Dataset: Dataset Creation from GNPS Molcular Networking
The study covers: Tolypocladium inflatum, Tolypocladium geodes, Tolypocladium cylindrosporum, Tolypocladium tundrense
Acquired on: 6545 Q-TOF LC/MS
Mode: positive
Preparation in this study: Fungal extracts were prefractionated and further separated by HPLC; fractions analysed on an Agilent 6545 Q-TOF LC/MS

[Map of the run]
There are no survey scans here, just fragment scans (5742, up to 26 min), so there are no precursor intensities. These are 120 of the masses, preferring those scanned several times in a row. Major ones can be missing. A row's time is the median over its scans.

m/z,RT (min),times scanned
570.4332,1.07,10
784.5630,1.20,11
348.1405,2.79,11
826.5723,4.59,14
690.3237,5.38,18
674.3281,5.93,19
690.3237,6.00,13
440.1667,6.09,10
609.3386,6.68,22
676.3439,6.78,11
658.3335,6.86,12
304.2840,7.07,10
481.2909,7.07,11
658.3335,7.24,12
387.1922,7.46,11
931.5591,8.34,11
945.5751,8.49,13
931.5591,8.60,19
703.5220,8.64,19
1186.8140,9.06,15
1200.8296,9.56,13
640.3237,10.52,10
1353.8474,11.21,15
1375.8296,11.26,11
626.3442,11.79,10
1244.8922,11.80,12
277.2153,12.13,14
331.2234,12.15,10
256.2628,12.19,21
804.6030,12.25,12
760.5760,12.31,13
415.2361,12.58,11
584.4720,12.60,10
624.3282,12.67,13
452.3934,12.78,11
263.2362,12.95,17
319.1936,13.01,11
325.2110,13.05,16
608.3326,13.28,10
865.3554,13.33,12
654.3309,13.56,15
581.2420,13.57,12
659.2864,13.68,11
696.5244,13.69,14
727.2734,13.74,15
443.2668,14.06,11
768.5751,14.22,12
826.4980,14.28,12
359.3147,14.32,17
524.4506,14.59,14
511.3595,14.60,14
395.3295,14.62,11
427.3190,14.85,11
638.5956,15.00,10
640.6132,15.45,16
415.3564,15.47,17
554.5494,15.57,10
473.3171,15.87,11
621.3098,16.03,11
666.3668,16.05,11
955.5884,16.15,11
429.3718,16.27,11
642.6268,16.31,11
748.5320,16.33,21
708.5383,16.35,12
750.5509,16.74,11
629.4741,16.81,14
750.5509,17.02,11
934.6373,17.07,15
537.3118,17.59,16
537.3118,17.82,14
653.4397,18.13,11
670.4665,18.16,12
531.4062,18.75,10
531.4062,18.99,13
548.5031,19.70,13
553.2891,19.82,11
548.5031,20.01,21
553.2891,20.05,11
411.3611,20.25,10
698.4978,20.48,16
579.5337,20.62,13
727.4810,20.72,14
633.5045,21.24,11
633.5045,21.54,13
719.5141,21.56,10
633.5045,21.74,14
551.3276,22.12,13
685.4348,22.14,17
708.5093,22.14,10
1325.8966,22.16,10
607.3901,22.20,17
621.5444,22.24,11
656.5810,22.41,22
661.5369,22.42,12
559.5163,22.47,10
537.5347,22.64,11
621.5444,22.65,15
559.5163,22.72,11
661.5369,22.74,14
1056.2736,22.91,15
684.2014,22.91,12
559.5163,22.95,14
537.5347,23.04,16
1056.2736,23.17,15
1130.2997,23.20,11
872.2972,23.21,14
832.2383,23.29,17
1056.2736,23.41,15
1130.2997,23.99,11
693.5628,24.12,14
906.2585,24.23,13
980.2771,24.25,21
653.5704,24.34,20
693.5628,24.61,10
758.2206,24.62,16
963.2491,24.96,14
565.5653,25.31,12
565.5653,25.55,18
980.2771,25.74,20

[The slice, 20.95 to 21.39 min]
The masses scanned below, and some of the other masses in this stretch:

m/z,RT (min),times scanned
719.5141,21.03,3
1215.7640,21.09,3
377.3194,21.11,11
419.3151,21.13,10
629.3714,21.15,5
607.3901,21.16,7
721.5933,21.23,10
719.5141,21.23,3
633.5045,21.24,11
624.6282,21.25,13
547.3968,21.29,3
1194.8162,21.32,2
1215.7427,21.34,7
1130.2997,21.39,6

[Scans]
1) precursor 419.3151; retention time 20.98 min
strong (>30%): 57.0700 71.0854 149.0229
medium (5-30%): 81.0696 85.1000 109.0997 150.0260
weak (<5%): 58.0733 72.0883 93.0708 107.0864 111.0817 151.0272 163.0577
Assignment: C26H42O4, seen as [M+H]+. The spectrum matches Diisononyl phthalate, CC(C)CCCCCCOC(=O)c1ccccc1C(=O)OCCCCCCC(C)C (MSI level 2). Ambiguous: Maxacalcitol (C=C1C(=CC=C2CCCC3(C)C2CCC3C(C)OCCC(C)(C)O)CC(O)CC1O) fits too. (Benzenoids / Benzene and substituted derivatives).
Peak formulas, by exact mass: 57.0700 C4H9+ | 71.0854 C5H11+ | 85.1000 C6H13+ | 149.0229 C8H5O3+

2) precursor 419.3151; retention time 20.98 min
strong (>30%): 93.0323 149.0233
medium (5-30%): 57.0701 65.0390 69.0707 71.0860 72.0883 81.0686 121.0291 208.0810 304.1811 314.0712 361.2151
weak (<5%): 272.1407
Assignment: [M+H]+ of C26H42O4; a weak lead is Diisononyl phthalate, CC(C)CCCCCCOC(=O)c1ccccc1C(=O)OCCCCCCC(C)C or something close to it.
Peak formulas, by exact mass: 57.0701 C4H9+ | 65.0390 C5H5+ | 69.0707 C5H9+ | 71.0860 C5H11+ | 121.0291 C7H5O2+ | 149.0233 C8H5O3+

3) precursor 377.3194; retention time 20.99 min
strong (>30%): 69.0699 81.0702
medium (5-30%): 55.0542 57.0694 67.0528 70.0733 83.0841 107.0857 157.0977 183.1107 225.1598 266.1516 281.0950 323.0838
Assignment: Ion formula probably C28H41+. This scan alone may not settle the call.
Peak formulas, by exact mass: 55.0542 C4H7+ | 57.0694 C4H9+ | 69.0699 C5H9+ | 81.0702 C6H9+ | 107.0857 C8H11+

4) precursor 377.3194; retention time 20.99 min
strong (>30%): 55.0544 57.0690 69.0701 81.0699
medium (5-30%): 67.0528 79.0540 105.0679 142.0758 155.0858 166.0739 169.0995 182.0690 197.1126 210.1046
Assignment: Ion formula C28H41+; adduct and structure open. Class: Steroids and steroid derivatives. This scan alone may not settle the call.
Peak formulas, by exact mass: 55.0544 C4H7+ | 57.0690 C4H9+ | 69.0701 C5H9+ | 79.0540 C6H7+ | 81.0699 C6H9+ | 155.0858 C12H11+

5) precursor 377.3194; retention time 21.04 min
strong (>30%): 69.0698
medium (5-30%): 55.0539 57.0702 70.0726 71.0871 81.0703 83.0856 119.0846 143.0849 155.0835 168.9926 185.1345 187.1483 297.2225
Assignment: Ion formula C28H41+; adduct and structure open. Class: Steroids and steroid derivatives.
Peak formulas, by exact mass: 55.0539 C4H7+ | 57.0702 C4H9+ | 69.0698 C5H9+ | 81.0703 C6H9+ | 83.0856 C6H11+ | 119.0846 C9H11+ | 143.0849 C11H11+ | 187.1483 C14H19+

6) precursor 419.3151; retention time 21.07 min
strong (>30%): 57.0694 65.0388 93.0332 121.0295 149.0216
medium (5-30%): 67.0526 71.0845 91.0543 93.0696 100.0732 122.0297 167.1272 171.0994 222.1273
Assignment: Ion formula C26H43O4+; adduct and structure open. This scan alone may not settle the call.

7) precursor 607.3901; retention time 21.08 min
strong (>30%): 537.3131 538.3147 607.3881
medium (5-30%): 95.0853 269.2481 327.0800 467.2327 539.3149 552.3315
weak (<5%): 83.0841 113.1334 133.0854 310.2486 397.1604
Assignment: Ion formula probably C38H56O4P+.
Peak formulas, by exact mass: 95.0853 C7H11+ | 467.2327 C28H36O4P+ | 537.3131 C33H46O4P+ (loss of C5H10) | 607.3881 precursor

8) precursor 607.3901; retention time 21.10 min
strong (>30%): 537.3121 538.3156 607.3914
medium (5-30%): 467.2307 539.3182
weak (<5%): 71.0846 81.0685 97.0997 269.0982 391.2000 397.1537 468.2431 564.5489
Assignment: C38H56O4P+; most likely C38H55O4P as [M+H]+. No structure assigned. This scan alone may not settle the call.
Possible structures for C38H55O4P [M+H]+ (probability): CCC(C)(C)c1ccc(OP(=O)(Oc2ccccc2)Oc2ccc(C(C)(C)CC)cc2C(C)(C)CC)c(C(C)(C)CC)c1 (in silico) 10% | CCC(C)(C)c1ccc(OP(=O)(Oc2ccc(C(C)(C)CC)cc2)Oc2ccc(C(C)(C)CC)cc2C(C)(C)CC)cc1 (in silico) 4% | other 86%
Peak formulas, by exact mass: 537.3121 C33H46O4P+ (loss of C5H10) | 607.3914 precursor

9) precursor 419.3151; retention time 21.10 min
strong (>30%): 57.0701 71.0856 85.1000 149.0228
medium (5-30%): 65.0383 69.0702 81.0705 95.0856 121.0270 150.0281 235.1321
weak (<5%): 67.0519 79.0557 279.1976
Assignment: C26H42O4, seen as [M+H]+. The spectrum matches Diisononyl phthalate, C(CCCCC(C)C)COC(=O)c1ccccc1C(=O)OCCCCCCC(C)C (MSI level 2). Could also be Maxacalcitol (C=C1C(=CC=C2CCCC3(C)C2CCC3C(C)OCCC(C)(C)O)CC(O)CC1O). (Benzenoids / Benzene and substituted derivatives).
Peak formulas, by exact mass: 57.0701 C4H9+ | 71.0856 C5H11+ | 85.1000 C6H13+ | 149.0228 C8H5O3+

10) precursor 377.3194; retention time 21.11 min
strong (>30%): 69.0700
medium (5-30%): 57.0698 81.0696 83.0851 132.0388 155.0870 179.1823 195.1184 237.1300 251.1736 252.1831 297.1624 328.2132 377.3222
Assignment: Ion formula probably C28H41+.
Peak formulas, by exact mass: 57.0698 C4H9+ | 69.0700 C5H9+ | 81.0696 C6H9+ | 83.0851 C6H11+ | 377.3222 precursor

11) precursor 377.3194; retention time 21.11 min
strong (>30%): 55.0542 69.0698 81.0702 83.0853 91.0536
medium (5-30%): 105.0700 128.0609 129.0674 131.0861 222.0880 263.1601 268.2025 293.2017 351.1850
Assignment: Ion formula C28H41+; adduct and structure open. This scan alone may not settle the call.
Peak formulas, by exact mass: 55.0542 C4H7+ | 69.0698 C5H9+ | 81.0702 C6H9+ | 83.0853 C6H11+ | 91.0536 C7H7+ | 105.0700 C8H9+ | 128.0609 C10H8+• | 131.0861 C10H11+

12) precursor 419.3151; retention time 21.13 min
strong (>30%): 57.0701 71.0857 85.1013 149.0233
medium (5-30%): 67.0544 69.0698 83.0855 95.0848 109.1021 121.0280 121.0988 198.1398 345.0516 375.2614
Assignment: [M+H]+, C26H42O4, CC(C)CCCCCCOC(=O)c1ccccc1C(=O)OCCCCCCC(C)C, Diisononyl phthalate [level 2] Ambiguous: Maxacalcitol (C=C1C(=CC=C2CCCC3(C)C2CCC3C(C)OCCC(C)(C)O)CC(O)CC1O) fits too. Belongs to Benzenoids > Benzene and substituted derivatives.
Peak formulas, by exact mass: 57.0701 C4H9+ | 71.0857 C5H11+ | 85.1013 C6H13+ | 121.0280 C7H5O2+ | 149.0233 C8H5O3+

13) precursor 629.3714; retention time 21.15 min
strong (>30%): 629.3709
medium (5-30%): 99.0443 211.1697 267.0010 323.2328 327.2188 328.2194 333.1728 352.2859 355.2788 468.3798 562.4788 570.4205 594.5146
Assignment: Appears at about the same time as scan 8, and together they fit one molecule, C38H55O4P, as [M+H]+ there and [M+Na]+ here. So this ion is probably C38H55NaO4P+.

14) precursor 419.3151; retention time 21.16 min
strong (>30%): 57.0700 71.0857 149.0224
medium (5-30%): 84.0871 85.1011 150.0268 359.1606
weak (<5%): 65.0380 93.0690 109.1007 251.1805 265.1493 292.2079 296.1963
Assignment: Putatively Diisononyl phthalate (C26H42O4, [M+H]+): CC(C)CCCCCCOC(=O)c1ccccc1C(=O)OCCCCCCC(C)C Isomers are not excluded. (Benzene and substituted derivatives).
Peak formulas, by exact mass: 57.0700 C4H9+ | 65.0380 C5H5+ | 71.0857 C5H11+ | 85.1011 C6H13+ | 149.0224 C8H5O3+

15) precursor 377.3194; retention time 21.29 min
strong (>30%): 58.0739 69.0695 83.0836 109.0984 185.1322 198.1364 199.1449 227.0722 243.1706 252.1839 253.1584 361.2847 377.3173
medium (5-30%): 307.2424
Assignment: Ion formula probably C28H41+. This scan alone may not settle the call. Some main peaks are unassigned, so the spectrum may be mixed.

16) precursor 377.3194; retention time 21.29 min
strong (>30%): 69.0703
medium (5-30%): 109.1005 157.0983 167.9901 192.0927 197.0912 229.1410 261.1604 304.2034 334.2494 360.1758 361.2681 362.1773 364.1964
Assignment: Ion formula probably C28H41+. This scan alone may not settle the call. Some main peaks are unassigned, so the spectrum may be mixed.

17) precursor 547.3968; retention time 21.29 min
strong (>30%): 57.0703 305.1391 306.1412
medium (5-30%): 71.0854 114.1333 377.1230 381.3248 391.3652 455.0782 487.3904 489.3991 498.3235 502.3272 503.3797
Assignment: [M+H]+ of C33H54O6; a weak lead is Tris(2-ethylhexyl)trimellitate, CCCCC(CC)COC(=O)c1ccc(C(=O)OCC(CC)CCCC)c(C(=O)OCC(CC)CCCC)c1 or something close to it.

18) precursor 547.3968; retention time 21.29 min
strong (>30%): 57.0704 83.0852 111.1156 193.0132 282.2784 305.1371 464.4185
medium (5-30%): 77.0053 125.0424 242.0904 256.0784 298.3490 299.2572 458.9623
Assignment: C33H55O6+; most likely C33H54O6 as [M+H]+. No structure assigned.

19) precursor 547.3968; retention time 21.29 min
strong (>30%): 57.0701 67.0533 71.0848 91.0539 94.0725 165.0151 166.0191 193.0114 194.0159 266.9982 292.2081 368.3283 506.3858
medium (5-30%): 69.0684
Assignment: Ion formula probably C33H55O6+. This scan alone may not settle the call.

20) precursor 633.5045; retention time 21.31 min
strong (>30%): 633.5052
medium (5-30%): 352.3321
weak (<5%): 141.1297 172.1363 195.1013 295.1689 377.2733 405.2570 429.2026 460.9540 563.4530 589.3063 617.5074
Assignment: Ion formula probably C34H69N2O8+. This scan alone may not settle the call.

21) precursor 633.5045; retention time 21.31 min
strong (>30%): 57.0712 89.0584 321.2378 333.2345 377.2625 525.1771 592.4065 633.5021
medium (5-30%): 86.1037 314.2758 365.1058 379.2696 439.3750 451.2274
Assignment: Ion formula probably C34H69N2O8+. This scan alone may not settle the call.

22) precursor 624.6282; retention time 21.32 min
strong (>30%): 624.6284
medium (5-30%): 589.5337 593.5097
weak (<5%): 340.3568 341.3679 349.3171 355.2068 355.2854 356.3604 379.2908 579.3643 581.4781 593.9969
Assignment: Ion formula C40H82NO3+; adduct and structure open. This scan alone may not settle the call.

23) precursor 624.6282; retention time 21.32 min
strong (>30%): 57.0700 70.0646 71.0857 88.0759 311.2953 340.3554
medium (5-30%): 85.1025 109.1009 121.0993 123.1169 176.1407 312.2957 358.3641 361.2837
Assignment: Ion formula C40H82NO3+; adduct and structure open.
Possible structures for C40H81NO3 [M+H]+ (probability): 2-[2-hydroxyethyl(octadecyl)amino]ethyl octadecanoate, CCCCCCCCCCCCCCCCCCN(CCO)CCOC(=O)CCCCCCCCCCCCCCCCC 48% | other 52%
Peak formulas, by exact mass: 57.0700 C4H9+ | 70.0646 C4H8N+ | 71.0857 C5H11+ | 88.0759 C4H10NO+ | 109.1009 C8H13+ | 123.1169 C9H15+ | 311.2953 C20H39O2+ | 340.3554 C22H46NO+

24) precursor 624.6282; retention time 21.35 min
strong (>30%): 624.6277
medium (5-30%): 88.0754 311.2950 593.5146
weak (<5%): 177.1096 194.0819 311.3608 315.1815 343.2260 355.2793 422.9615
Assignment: Ion formula probably C40H82NO3+.
Possible structures for C40H81NO3 [M+H]+ (probability): 2-[2-hydroxyethyl(octadecyl)amino]ethyl octadecanoate, CCCCCCCCCCCCCCCCCCN(CCO)CCOC(=O)CCCCCCCCCCCCCCCCC 22% | other 78%
Peak formulas, by exact mass: 88.0754 C4H10NO+ | 311.2950 C20H39O2+ | 624.6277 precursor

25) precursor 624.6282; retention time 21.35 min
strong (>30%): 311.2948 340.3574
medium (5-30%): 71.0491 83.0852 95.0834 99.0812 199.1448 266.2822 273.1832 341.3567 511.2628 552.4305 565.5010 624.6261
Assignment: Ion formula C40H82NO3+; adduct and structure open. Class: Fatty Acyls.
Peak formulas, by exact mass: 71.0491 C4H7O+ | 83.0852 C6H11+ | 99.0812 C6H11O+ | 266.2822 C18H36N+ | 311.2948 C20H39O2+ | 340.3574 C22H46NO+ | 624.6261 precursor

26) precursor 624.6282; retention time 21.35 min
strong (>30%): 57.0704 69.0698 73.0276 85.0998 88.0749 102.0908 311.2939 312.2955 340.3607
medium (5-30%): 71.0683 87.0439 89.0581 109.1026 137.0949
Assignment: Ion formula probably C40H82NO3+.
Peak formulas, by exact mass: 57.0704 C4H9+ | 69.0698 C5H9+ | 73.0276 C3H5O2+ | 87.0439 C4H7O2+ | 137.0949 C9H13O+ | 311.2939 C20H39O2+

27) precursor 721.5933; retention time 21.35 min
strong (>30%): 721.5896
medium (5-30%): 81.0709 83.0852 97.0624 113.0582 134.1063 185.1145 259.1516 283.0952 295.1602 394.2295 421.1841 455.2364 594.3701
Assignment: Fragments with one fitting formula: 83.0852 C6H11+.

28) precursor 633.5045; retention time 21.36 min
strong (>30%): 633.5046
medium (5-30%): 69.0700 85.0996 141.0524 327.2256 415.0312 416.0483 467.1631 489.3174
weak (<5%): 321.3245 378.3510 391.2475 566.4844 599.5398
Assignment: Ion formula probably C34H69N2O8+. This scan alone may not settle the call.

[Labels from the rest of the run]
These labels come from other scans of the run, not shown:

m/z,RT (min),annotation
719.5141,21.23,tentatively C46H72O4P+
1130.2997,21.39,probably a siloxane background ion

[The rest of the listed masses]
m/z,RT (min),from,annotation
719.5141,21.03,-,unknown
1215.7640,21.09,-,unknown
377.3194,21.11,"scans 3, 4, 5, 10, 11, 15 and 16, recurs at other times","tentatively C28H41+ (perhaps background, or a peak's tail)"
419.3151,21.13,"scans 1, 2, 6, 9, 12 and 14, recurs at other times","putatively Diisononyl phthalate or an isomer, C26H42O4 [M+H]+, usually a lab contaminant (perhaps background, or a peak's tail)"
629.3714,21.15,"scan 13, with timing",probably [M+Na]+ of the molecule that gives 607.3901 (C38H55O4P)
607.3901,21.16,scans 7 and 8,probably C38H55O4P [M+H]+
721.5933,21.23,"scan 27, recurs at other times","unknown (perhaps background, or a peak's tail)"
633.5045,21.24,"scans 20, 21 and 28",tentatively C34H69N2O8+
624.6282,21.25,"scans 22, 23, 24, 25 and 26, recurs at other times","probably C40H82NO3+ (perhaps background, or a peak's tail)"
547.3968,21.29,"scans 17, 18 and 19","tentatively Tris(2-ethylhexyl)trimellitate or an isomer, C33H54O6 [M+H]+, usually a lab contaminant"
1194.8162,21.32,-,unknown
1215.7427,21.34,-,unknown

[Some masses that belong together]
- At 21.16 min, 2 masses probably come from one molecule, C38H55O4P: 607.3901 [M+H]+ and 629.3714 [M+Na]+.